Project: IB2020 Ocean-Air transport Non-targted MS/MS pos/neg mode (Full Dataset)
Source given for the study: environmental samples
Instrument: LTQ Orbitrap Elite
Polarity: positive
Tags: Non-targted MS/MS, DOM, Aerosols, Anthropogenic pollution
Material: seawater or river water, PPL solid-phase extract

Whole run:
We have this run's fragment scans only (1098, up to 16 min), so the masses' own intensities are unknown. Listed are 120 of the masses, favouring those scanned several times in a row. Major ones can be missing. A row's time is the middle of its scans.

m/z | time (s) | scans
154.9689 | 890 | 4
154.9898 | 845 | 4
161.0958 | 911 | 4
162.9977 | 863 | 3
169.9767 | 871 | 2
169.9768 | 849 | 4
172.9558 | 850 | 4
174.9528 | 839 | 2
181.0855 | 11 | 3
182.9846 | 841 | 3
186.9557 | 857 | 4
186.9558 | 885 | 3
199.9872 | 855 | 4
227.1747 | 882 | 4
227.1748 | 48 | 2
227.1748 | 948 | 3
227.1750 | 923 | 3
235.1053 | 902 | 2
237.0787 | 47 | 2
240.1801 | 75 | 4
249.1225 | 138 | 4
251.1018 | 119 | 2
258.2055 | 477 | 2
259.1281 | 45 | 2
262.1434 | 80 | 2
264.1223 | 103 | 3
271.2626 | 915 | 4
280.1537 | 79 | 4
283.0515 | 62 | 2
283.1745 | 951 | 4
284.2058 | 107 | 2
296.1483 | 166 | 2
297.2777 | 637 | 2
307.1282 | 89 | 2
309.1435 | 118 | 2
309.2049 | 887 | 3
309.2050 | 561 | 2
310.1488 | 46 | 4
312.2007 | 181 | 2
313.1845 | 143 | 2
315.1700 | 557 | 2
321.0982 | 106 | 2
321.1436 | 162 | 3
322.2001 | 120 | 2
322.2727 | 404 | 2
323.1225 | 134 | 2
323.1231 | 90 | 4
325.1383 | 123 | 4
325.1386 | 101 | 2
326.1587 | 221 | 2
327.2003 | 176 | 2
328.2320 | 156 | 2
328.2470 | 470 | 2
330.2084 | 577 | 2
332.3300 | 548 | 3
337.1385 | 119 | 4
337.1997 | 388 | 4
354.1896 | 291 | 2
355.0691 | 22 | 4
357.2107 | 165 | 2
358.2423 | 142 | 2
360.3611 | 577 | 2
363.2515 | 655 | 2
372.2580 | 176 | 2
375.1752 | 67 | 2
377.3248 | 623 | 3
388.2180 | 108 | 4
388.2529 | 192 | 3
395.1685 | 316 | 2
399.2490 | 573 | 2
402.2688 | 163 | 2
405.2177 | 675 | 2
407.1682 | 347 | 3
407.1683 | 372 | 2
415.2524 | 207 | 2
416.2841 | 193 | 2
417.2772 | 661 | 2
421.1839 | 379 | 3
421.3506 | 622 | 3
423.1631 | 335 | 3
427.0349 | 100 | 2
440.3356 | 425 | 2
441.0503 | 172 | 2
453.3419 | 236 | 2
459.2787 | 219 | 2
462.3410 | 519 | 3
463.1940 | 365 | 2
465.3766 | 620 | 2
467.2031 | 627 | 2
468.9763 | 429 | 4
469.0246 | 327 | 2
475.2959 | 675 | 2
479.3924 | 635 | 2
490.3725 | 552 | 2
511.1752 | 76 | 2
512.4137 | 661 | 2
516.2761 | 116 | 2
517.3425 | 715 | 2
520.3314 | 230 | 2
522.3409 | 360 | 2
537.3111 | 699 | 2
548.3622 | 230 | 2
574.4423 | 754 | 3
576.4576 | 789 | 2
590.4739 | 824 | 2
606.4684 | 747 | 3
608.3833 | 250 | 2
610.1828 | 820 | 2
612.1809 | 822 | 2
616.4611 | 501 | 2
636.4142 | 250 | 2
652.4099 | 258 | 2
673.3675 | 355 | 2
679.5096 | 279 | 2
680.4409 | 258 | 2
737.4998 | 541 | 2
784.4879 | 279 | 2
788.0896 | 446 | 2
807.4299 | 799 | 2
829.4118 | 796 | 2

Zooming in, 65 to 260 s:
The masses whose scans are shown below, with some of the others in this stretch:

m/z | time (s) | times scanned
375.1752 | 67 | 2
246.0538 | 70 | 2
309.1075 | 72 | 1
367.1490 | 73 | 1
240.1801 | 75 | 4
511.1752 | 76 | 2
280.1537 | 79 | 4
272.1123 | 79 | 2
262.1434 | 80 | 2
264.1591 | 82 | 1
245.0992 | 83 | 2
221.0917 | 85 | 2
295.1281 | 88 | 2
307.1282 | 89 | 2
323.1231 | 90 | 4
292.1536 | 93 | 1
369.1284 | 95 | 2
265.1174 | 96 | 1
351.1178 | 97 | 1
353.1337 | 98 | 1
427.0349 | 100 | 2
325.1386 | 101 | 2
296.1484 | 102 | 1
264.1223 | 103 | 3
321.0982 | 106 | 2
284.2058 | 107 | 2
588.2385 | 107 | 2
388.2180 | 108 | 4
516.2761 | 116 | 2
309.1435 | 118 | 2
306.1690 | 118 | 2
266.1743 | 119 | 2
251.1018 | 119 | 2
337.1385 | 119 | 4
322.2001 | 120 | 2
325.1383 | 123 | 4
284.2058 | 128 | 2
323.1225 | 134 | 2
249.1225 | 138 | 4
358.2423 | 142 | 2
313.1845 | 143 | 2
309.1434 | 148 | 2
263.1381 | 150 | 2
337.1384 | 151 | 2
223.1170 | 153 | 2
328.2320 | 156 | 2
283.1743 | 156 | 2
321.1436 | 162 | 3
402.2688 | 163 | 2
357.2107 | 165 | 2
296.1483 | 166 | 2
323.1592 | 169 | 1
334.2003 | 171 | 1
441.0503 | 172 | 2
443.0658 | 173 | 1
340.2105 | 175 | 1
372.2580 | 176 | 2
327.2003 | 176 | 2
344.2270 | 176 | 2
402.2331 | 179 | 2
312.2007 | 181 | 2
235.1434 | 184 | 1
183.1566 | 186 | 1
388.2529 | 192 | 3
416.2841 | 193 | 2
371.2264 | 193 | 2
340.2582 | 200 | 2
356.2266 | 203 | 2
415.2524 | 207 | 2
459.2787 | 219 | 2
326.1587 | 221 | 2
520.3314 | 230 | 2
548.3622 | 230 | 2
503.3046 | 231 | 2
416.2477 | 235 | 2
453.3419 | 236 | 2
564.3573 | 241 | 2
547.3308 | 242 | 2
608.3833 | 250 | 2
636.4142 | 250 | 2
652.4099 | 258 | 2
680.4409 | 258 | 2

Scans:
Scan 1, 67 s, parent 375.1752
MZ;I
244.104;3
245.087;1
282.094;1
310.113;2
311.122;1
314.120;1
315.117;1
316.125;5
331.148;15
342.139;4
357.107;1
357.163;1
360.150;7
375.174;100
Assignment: Ion C16H27N2O8+, likely [M+H]+ of C16H26N2O8; structure open. A better scan would help confirm this.
Assigned peaks:
244.104 C10H16N2O5+•
310.113 C14H18N2O6+•
311.122 C14H19N2O6+
314.120 C14H20NO7+ (C2H7NO lost)
315.117 C13H19N2O7+ (C3H8O lost)
316.125 C13H20N2O7+•
331.148 C14H23N2O7+ (C2H4O lost)
342.139 C15H22N2O7+•
357.163 C16H25N2O7+ (H2O lost)
360.150 C15H24N2O8+•
375.174 C16H27N2O8+ (precursor)

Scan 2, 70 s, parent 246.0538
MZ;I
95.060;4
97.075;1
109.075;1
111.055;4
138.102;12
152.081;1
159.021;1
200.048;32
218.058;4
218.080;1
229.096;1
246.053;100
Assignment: Precursor loses CO to 218.058, CH2O2 to 200.048. Ranked ion formulas (unconfirmed): C8H12N3O4S+, score 0.77. Top candidate: [M+H]+ of C8H11N3O4S. Assuming C8H12N3O4S+: assigned ions: 218.058 C7H12N3O3S+, 200.048 C7H10N3O2S+, 152.081 C7H10N3O+, 138.102 C7H12N3+, 111.055 C5H7N2O+, 95.060 C5H7N2+. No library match.

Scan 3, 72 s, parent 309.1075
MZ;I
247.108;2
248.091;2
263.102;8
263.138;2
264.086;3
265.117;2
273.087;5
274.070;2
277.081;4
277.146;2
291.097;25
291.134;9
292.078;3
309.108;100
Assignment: Precursor loses CH4O to 277.081, CH3NO to 264.086, CH2O2 to 263.102. No formula scored well. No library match.

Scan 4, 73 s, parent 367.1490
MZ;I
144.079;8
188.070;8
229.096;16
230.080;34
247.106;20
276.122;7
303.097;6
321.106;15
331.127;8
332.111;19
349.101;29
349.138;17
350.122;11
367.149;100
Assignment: Tentatively Tryptophan 2-C-mannoside, NC(Cc1c(C2OC(CO)C(O)C(O)C2O)[nH]c2ccccc12)C(=O)O (C17H22N2O7, [M+H]+).
Possible structures for C17H22N2O7 [M+H]+ (probability):
Tryptophan 2-C-mannoside, NC(Cc1c(C2OC(CO)C(O)C(O)C2O)[nH]c2ccccc12)C(=O)O 59%
O=C(O)C1Cc2c([nH]c3ccccc23)C(C(O)C(O)C(O)C(O)CO)N1 10%
1-beta-D-Glucopyranosyl-L-tryptophan, NC(Cc1cn(C2OC(CO)C(O)C(O)C2O)c2ccccc12)C(=O)O 6%
other 25%
Assigned peaks:
144.079 C10H10N+
188.070 C11H10NO2+ (C6H13NO5 lost)
229.096 C13H13N2O2+ (C4H10O5 lost)
230.080 C13H12NO3+ (C4H11NO4 lost)
247.106 C13H15N2O3+ (C4H8O4 lost)
276.122 C15H18NO4+ (C2H5NO3 lost)
321.106 C15H17N2O6+ (C2H6O lost)
331.127 C17H19N2O5+ (2 H2O lost)
332.111 C17H18NO6+ (H2O + NH3 lost)
349.138 C17H21N2O6+ (H2O lost)
350.122 C17H20NO7+ (NH3 lost)
367.149 C17H23N2O7+ (precursor)

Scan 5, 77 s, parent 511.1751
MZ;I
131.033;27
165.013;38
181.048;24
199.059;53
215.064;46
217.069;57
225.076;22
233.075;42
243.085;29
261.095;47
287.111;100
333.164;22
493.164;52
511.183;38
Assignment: Precursor loses H2O to 493.164. Low-mass fragments fit 131.033 C5H7O4+. No formula scored well. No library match.

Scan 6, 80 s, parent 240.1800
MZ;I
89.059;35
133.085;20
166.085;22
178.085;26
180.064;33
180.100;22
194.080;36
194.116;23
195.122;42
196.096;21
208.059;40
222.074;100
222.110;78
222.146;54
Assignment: Tentative composition C10H26NO5+.

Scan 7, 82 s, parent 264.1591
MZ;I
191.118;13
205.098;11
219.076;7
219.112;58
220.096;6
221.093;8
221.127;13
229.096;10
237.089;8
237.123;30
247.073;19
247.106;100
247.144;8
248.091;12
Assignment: Reads as calcium adduct ion (CaC9H26N3O3+).

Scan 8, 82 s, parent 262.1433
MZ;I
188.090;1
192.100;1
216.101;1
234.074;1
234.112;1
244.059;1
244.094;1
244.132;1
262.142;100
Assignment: Composition C15H20NO3+; not identified further. A better scan would help confirm this.

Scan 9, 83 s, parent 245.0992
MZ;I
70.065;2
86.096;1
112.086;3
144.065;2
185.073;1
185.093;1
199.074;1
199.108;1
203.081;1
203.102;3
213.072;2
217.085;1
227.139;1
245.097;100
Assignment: Precursor loses CH4O to 213.072. Low-mass fragments fit 112.086 C5H10N3+, 86.096 C5H12N+, 70.065 C4H8N+. No formula scored well. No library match.

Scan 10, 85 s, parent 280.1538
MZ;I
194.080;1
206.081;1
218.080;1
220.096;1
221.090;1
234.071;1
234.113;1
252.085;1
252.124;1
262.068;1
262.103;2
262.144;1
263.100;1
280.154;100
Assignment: Tentative composition C15H22NO4+. This ion alone may not settle the call.

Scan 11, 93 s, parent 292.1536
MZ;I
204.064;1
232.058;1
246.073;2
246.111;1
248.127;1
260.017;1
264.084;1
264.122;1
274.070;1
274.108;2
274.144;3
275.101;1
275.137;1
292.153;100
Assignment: Tentative composition C16H22NO4+.

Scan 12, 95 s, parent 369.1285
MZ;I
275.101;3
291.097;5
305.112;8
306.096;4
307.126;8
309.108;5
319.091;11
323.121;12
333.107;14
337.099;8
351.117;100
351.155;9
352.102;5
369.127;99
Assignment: Ion C16H21N2O8+, likely [M+H]+ of C16H20N2O8; structure open.
Assigned peaks:
305.112 C15H17N2O5+ (CH2O2 + H2O lost)
306.096 C15H16NO6+ (CH5NO2 lost)
307.126 C15H19N2O5+ (CH2O3 lost)
319.091 C15H15N2O6+
323.121 C15H19N2O6+ (CH2O2 lost)
337.099 C15H17N2O7+ (CH4O lost)
351.117 C16H19N2O7+ (H2O lost)
369.127 C16H21N2O8+ (precursor)

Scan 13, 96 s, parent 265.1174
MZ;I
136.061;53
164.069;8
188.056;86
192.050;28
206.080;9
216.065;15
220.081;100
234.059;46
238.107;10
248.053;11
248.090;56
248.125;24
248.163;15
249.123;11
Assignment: Tentative composition C13H17N2O4+. Much of the strong signal is not assigned to this ion.

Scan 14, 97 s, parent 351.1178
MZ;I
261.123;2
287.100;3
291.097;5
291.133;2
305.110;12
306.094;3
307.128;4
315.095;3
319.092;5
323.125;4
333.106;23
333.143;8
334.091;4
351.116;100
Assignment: Elutes with scan 12, and the two masses fit one molecule, C16H20N2O8, as [M+H]+ there and [M+H-H2O]+ here. That would make the ion C16H19N2O7+.
Assigned peaks:
287.100 C15H15N2O4+ (CH2O2 + H2O lost)
305.110 C15H17N2O5+ (CH2O2 lost)
306.094 C15H16NO6+ (CH3NO lost)
307.128 C15H19N2O5+ (CO2 lost)
315.095 C16H15N2O5+ (2 H2O lost)
333.106 C16H17N2O6+ (H2O lost)
334.091 C16H16NO7+ (NH3 lost)
351.116 C16H19N2O7+ (precursor)

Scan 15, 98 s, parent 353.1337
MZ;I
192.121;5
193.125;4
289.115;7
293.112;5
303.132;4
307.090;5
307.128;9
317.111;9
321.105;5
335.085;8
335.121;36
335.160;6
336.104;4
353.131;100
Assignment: Tentative composition C16H21N2O7+. A better scan would help confirm this.
Assigned peaks:
289.115 C15H17N2O4+ (CH2O2 + H2O lost)
307.090 C14H15N2O6+ (C2H6O lost)
307.128 C15H19N2O5+ (CH2O2 lost)
317.111 C16H17N2O5+ (2 H2O lost)
321.105 C15H17N2O6+ (CH4O lost)
335.121 C16H19N2O6+ (H2O lost)
336.104 C16H18NO7+ (NH3 lost)
353.131 C16H21N2O7+ (precursor)

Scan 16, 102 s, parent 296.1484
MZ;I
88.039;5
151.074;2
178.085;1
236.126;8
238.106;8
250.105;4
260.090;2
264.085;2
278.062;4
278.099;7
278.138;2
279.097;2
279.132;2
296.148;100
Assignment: Tentative composition C15H22NO5+.
Assigned peaks:
88.039 C3H6NO2+
151.074 C9H11O2+ (C6H11NO3 lost)
178.085 C10H12NO2+ (C5H10O3 lost)
236.126 C13H18NO3+ (C2H4O2 lost)
238.106 C12H16NO4+ (C3H6O lost)
250.105 C13H16NO4+ (C2H6O lost)
296.148 C15H22NO5+ (precursor)

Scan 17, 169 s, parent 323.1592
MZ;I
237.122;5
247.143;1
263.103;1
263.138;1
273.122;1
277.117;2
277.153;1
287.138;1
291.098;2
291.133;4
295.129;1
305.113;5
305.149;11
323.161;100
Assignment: Precursor loses 2 H2O to 287.138, CH2O2 to 277.153, C2H6O to 277.117. No formula scored well. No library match.

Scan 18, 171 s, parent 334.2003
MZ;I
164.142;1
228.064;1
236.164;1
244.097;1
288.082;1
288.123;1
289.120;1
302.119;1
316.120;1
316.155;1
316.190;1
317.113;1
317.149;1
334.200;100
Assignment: Tentative composition C19H28NO4+. The call may need more than this one scan.

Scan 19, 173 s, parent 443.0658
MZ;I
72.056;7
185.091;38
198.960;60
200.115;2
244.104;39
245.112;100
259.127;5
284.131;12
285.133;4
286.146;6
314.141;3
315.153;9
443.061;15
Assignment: Ranked ion formulas (unconfirmed): C18H20ClN2O7S+, score 0.10. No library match.

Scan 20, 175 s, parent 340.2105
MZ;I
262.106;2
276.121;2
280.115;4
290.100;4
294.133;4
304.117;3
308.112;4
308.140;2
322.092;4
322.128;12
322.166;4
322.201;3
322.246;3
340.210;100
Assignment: Reads as calcium adduct ion (CaC12H34N3O5+).

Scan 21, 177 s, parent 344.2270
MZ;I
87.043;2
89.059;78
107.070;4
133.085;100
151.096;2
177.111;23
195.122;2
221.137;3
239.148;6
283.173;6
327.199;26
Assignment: Best structure, with high confidence: heptaethylene glycol, OCCOCCOCCOCCOCCOCCOCCO (C14H30O8, [M+NH4]+).
Possible structures for C14H30O8 [M+NH4]+ (probability):
heptaethylene glycol, OCCOCCOCCOCCOCCOCCOCCO 96%
other 4%
Assigned peaks:
89.059 C4H9O2+
133.085 C6H13O3+
177.111 C8H17O4+
239.148 C10H23O6+ (C4H11NO2 lost)
283.173 C12H27O7+ (C2H7NO lost)
327.199 C14H31O8+ (NH3 lost)

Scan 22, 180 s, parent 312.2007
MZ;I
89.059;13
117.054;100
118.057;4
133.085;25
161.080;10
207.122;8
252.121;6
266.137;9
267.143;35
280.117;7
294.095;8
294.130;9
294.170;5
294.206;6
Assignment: Ion C13H30NO7+, likely [M+NH4]+ of C13H26O7; structure open.
Possible structures for C13H26O7 [M+NH4]+ (probability):
CCOCCOCCOCCOCCOCC(=O)OC 8%
CCOC(=O)CCOCCOCCOCCOCCO 7%
other 85%
Assigned peaks:
89.059 C4H9O2+
117.054 C5H9O3+
133.085 C6H13O3+ (C7H17NO4 lost)
161.080 C7H13O4+
207.122 C9H19O5+ (C4H11NO2 lost)
267.143 C11H23O7+ (C2H7N lost)

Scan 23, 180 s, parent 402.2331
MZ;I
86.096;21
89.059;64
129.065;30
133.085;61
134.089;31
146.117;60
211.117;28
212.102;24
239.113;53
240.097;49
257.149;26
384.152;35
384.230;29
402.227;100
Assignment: Ion C17H32N5O6+, likely [M+H]+ of C17H31N5O6; structure open. A better scan would help confirm this.
Possible structures for C17H31N5O6 [M+H]+ (probability):
COC(=O)C(CC(C)C)NC(=O)C(CCC(N)=O)NC(=O)C(N)CCC(N)=O (in silico) 7%
CCC(C)C(NC(=O)C(CCC(N)=O)NC(=O)C(N)CCC(N)=O)C(=O)OC (in silico) 4%
other 89%
Assigned peaks:
86.096 C5H12N+
89.059 C4H9O2+
129.065 C5H9N2O2+
133.085 C6H13O3+
146.117 C7H16NO2+
211.117 C9H15N4O2+ (C8H17NO4 lost)
212.102 C9H14N3O3+ (C8H18N2O3 lost)
239.113 C10H15N4O3+ (C7H17NO3 lost)
240.097 C10H14N3O4+ (C7H18N2O2 lost)
257.149 C12H21N2O4+ (C5H11N3O2 lost)
402.227 C17H32N5O6+ (precursor)

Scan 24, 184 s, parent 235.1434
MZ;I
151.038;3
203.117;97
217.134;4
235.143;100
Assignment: Ion C13H19N2O2+, likely [M+H]+ of C13H18N2O2; structure open.
Assigned peaks:
203.117 C12H15N2O+ (CH4O lost)
235.143 C13H19N2O2+ (precursor)

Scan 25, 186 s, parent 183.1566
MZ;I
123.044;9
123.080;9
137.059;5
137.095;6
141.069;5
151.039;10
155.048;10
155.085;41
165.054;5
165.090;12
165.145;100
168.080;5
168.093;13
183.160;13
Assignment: Precursor loses H2O to 165.145. No formula scored well. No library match.

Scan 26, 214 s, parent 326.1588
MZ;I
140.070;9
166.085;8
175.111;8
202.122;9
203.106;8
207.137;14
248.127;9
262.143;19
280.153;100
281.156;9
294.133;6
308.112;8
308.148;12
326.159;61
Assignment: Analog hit: 3-Pyrrolidineacetic acid, 2-carboxy-4-[(1Z,3E,5R)-5-carboxy-1-methyl-1,3-hexadien-1-yl]-, (2S,3S,4S)- | CC(=CC=CC(C)C(=O)O)C1CNC(C(=O)O)C1CC(=O)O | [M+H]+ | delta +14.0157 | +CH2. (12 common, 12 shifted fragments) Likely C16H23NO6, observed as [M+H]+. Treat the relationship as a lead only.
Assigned peaks:
140.070 C7H10NO2+ (C9H14O4 lost)
166.085 C9H12NO2+ (C7H12O4 lost)
175.111 C12H15O+ (C4H9NO5 lost)
202.122 C13H16NO+ (C3H8O5 lost)
203.106 C13H15O2+ (C3H9NO4 lost)
207.137 C13H19O2+ (C3H5NO4 lost)
248.127 C14H18NO3+ (C2H6O3 lost)
262.143 C15H20NO3+ (CH2O2 + H2O lost)
280.153 C15H22NO4+ (CH2O2 lost)
326.159 C16H24NO6+ (precursor)

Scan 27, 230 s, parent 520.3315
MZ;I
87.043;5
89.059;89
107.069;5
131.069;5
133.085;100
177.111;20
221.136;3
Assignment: [M+NH4]+ of undecaethylene glycol (C22H46O12); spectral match. C(COCCOCCOCCOCCOCCOCCO)OCCOCCOCCOCCO.
Assigned peaks:
87.043 C4H7O2+
89.059 C4H9O2+
131.069 C6H11O3+
133.085 C6H13O3+
177.111 C8H17O4+
221.136 C10H21O5+

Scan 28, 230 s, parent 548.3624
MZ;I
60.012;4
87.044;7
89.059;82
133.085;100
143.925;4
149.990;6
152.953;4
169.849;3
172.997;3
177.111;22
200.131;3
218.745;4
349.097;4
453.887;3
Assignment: Ion C24H54NO12+, likely [M+NH4]+ of C24H50O12; structure open.
Possible structures for C24H50O12 [M+NH4]+ (probability):
CCOCCOCCOCCOCCOCCOCCOCCOCCOCCOCCOCCO (in silico) 13%
other 87%
Assigned peaks:
87.044 C4H7O2+
89.059 C4H9O2+
133.085 C6H13O3+
177.111 C8H17O4+

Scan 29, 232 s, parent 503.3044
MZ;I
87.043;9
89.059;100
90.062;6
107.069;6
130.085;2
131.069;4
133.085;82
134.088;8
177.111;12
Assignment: Appears at about the same time as scan 27, and the two masses fit one molecule, C22H46O12, as [M+NH4]+ there and [M+H]+ here. C22H46O12, seen as [M+H]+. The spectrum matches undecaethylene glycol, OCCOCCOCCOCCOCCOCCOCCOCCOCCOCCOCCO (MSI level 2).
Assigned peaks:
87.043 C4H7O2+
89.059 C4H9O2+
107.069 C4H11O3+
131.069 C6H11O3+
133.085 C6H13O3+
177.111 C8H17O4+

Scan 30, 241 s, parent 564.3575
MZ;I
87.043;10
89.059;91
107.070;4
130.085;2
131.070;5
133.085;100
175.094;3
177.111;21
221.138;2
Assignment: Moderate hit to dodecaethylene glycol, OCCOCCOCCOCCOCCOCCOCCOCCOCCOCCOCCOCCO; C24H50O13 as [M+NH4]+. The formula is firmer than the structure.
Assigned peaks:
87.043 C4H7O2+
89.059 C4H9O2+
131.070 C6H11O3+
133.085 C6H13O3+
177.111 C8H17O4+
221.138 C10H21O5+

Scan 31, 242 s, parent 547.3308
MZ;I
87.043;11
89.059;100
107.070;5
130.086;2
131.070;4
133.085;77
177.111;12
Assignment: Appears at about the same time as scan 30, and together they fit one molecule, C24H50O13, as [M+NH4]+ there and [M+H]+ here. [M+H]+ of C24H50O13, probably dodecaethylene glycol, OCCOCCOCCOCCOCCOCCOCCOCCOCCOCCOCCOCCO.
Possible structures for C24H50O13 [M+H]+ (probability):
dodecaethylene glycol, OCCOCCOCCOCCOCCOCCOCCOCCOCCOCCOCCOCCO 84%
other 16%
Assigned peaks:
87.043 C4H7O2+
89.059 C4H9O2+
107.070 C4H11O3+
131.070 C6H11O3+
133.085 C6H13O3+
177.111 C8H17O4+

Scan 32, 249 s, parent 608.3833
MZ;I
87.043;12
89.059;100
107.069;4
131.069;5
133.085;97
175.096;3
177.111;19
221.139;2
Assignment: Best structure, with high confidence: HO-PEG13-OH, OCCOCCOCCOCCOCCOCCOCCOCCOCCOCCOCCOCCOCCO (C26H54O14, [M+NH4]+).
Possible structures for C26H54O14 [M+NH4]+ (probability):
HO-PEG13-OH, OCCOCCOCCOCCOCCOCCOCCOCCOCCOCCOCCOCCOCCO 97%
other 3%
Assigned peaks:
87.043 C4H7O2+
89.059 C4H9O2+
107.069 C4H11O3+
131.069 C6H11O3+
133.085 C6H13O3+
177.111 C8H17O4+

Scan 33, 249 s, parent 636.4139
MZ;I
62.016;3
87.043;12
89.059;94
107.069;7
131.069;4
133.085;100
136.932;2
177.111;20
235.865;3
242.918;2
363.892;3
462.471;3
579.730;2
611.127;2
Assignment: Ion C28H62NO14+, likely [M+NH4]+ of C28H58O14; structure open.
Possible structures for C28H58O14 [M+NH4]+ (probability):
CCOCCOCCOCCOCCOCCOCCOCCOCCOCCOCCOCCOCCOCCO 19%
OCCOCCOCCOCCOCCOCCOCCCCOCCOCCOCCOCCOCCOCCO (in silico) 13%
other 68%
Assigned peaks:
87.043 C4H7O2+
89.059 C4H9O2+
107.069 C4H11O3+
131.069 C6H11O3+
133.085 C6H13O3+
177.111 C8H17O4+

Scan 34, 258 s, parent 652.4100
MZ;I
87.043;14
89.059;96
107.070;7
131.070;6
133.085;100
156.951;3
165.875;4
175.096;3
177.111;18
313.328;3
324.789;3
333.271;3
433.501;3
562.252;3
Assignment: Level 3: C28H58O15 | [M+NH4]+ | HO-PEG14-OH or isomer | OCCOCCOCCOCCOCCOCCOCCOCCOCCOCCOCCOCCOCCOCCO.
Assigned peaks:
87.043 C4H7O2+
89.059 C4H9O2+
131.070 C6H11O3+
133.085 C6H13O3+
177.111 C8H17O4+

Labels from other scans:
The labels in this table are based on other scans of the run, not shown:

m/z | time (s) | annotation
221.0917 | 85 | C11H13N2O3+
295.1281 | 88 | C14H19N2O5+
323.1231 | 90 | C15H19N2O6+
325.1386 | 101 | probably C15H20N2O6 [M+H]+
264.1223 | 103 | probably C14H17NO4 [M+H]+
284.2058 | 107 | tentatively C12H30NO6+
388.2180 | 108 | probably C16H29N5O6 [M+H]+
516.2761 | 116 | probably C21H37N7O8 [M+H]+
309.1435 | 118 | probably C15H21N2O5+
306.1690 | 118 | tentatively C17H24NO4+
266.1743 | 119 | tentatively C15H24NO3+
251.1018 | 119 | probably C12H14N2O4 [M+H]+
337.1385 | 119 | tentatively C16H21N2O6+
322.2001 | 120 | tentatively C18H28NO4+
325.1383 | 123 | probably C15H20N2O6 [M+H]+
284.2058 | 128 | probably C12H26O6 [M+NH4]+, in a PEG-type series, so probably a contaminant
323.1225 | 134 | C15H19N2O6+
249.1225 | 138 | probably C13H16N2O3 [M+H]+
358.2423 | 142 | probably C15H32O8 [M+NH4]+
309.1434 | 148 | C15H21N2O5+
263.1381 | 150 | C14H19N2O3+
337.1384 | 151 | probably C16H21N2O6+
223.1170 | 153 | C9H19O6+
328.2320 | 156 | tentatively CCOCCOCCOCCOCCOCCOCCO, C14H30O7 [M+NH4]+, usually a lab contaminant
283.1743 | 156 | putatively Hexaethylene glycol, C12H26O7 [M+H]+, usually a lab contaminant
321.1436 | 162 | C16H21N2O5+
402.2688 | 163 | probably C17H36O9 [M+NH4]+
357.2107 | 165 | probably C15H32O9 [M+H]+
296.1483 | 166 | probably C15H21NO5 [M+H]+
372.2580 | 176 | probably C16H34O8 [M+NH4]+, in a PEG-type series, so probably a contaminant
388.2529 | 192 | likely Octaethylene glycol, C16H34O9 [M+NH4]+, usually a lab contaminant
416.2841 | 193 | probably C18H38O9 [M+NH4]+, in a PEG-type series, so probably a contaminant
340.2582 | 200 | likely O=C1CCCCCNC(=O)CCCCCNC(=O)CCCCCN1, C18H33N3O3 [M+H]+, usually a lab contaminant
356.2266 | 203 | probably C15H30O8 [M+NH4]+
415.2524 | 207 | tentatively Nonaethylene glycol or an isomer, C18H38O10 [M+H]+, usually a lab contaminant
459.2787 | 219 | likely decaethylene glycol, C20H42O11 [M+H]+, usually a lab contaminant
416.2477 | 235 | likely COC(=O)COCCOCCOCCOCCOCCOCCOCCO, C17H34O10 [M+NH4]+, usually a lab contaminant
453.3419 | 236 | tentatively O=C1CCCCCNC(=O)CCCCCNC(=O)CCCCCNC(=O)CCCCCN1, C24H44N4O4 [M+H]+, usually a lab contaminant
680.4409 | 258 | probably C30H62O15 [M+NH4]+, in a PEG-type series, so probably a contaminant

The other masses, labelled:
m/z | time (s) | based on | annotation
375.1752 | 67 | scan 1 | probably C16H26N2O8 [M+H]+
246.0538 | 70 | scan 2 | no label
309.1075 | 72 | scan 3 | no label
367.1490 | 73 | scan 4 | tentatively Tryptophan 2-C-mannoside, C17H22N2O7 [M+H]+
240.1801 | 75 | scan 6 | tentatively C10H26NO5+
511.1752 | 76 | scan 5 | no label
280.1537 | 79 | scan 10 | tentatively C15H22NO4+
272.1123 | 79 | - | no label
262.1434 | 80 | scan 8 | probably C15H20NO3+
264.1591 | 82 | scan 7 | probably a calcium adduct ion
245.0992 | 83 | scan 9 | no label
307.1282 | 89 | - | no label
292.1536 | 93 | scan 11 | tentatively C16H22NO4+
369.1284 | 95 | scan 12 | probably C16H20N2O8 [M+H]+
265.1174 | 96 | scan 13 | tentatively C13H17N2O4+ (the spectrum may be mixed)
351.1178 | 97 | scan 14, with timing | probably [M+H-H2O]+ of the molecule that gives 369.1284 (C16H20N2O8)
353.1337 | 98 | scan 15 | tentatively C16H21N2O7+
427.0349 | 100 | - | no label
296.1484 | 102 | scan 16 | tentatively C15H22NO5+
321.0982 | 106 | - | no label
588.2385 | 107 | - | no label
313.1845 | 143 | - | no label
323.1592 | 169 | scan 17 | no label
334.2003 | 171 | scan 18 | tentatively C19H28NO4+
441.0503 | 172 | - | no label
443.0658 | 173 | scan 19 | no label
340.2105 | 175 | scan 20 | probably a calcium adduct ion
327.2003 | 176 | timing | probably [M+H]+ of the molecule that gives 344.2270 (heptaethylene glycol), usually a lab contaminant
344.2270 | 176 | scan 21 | heptaethylene glycol, C14H30O8 [M+NH4]+, usually a lab contaminant
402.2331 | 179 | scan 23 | probably C17H31N5O6 [M+H]+
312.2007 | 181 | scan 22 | probably C13H26O7 [M+NH4]+
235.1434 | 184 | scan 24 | probably C13H18N2O2 [M+H]+
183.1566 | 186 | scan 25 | no label
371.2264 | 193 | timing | probably [M+H]+ of the molecule that gives 388.2529 (likely Octaethylene glycol), usually a lab contaminant
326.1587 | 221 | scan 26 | probably C16H23NO6 [M+H]+
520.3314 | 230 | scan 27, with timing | probably [M+NH4]+ of the molecule that gives 503.3046 (putatively undecaethylene glycol), usually a lab contaminant
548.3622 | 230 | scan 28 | probably C24H50O12 [M+NH4]+, in a PEG-type series, so probably a contaminant
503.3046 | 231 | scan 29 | putatively undecaethylene glycol, C22H46O12 [M+H]+, usually a lab contaminant
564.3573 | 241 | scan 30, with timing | probably [M+NH4]+ of the molecule that gives 547.3308 (likely dodecaethylene glycol), usually a lab contaminant
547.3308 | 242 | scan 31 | likely dodecaethylene glycol, C24H50O13 [M+H]+, usually a lab contaminant
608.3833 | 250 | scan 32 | HO-PEG13-OH, C26H54O14 [M+NH4]+, usually a lab contaminant
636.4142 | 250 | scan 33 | probably C28H58O14 [M+NH4]+, in a PEG-type series, so probably a contaminant
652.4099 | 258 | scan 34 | tentatively HO-PEG14-OH or an isomer, C28H58O15 [M+NH4]+, usually a lab contaminant

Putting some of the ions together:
- At 95 s, 2 masses probably come from one molecule, C16H20N2O8: 369.1284 [M+H]+ and 351.1178 [M+H-H2O]+.
- At 176 s, 2 masses probably come from one molecule, heptaethylene glycol (C14H30O8), usually a lab contaminant: 344.2270 [M+NH4]+ and 327.2003 [M+H]+.
- At 192 s, 2 masses probably come from one molecule, likely Octaethylene glycol (C16H34O9), usually a lab contaminant: 388.2529 [M+NH4]+ and 371.2264 [M+H]+.
- At 231 s, 2 masses probably come from one molecule, putatively undecaethylene glycol (C22H46O12), usually a lab contaminant: 503.3046 [M+H]+ and 520.3314 [M+NH4]+.
- At 242 s, 2 masses probably come from one molecule, likely dodecaethylene glycol (C24H50O13), usually a lab contaminant: 547.3308 [M+H]+ and 564.3573 [M+NH4]+.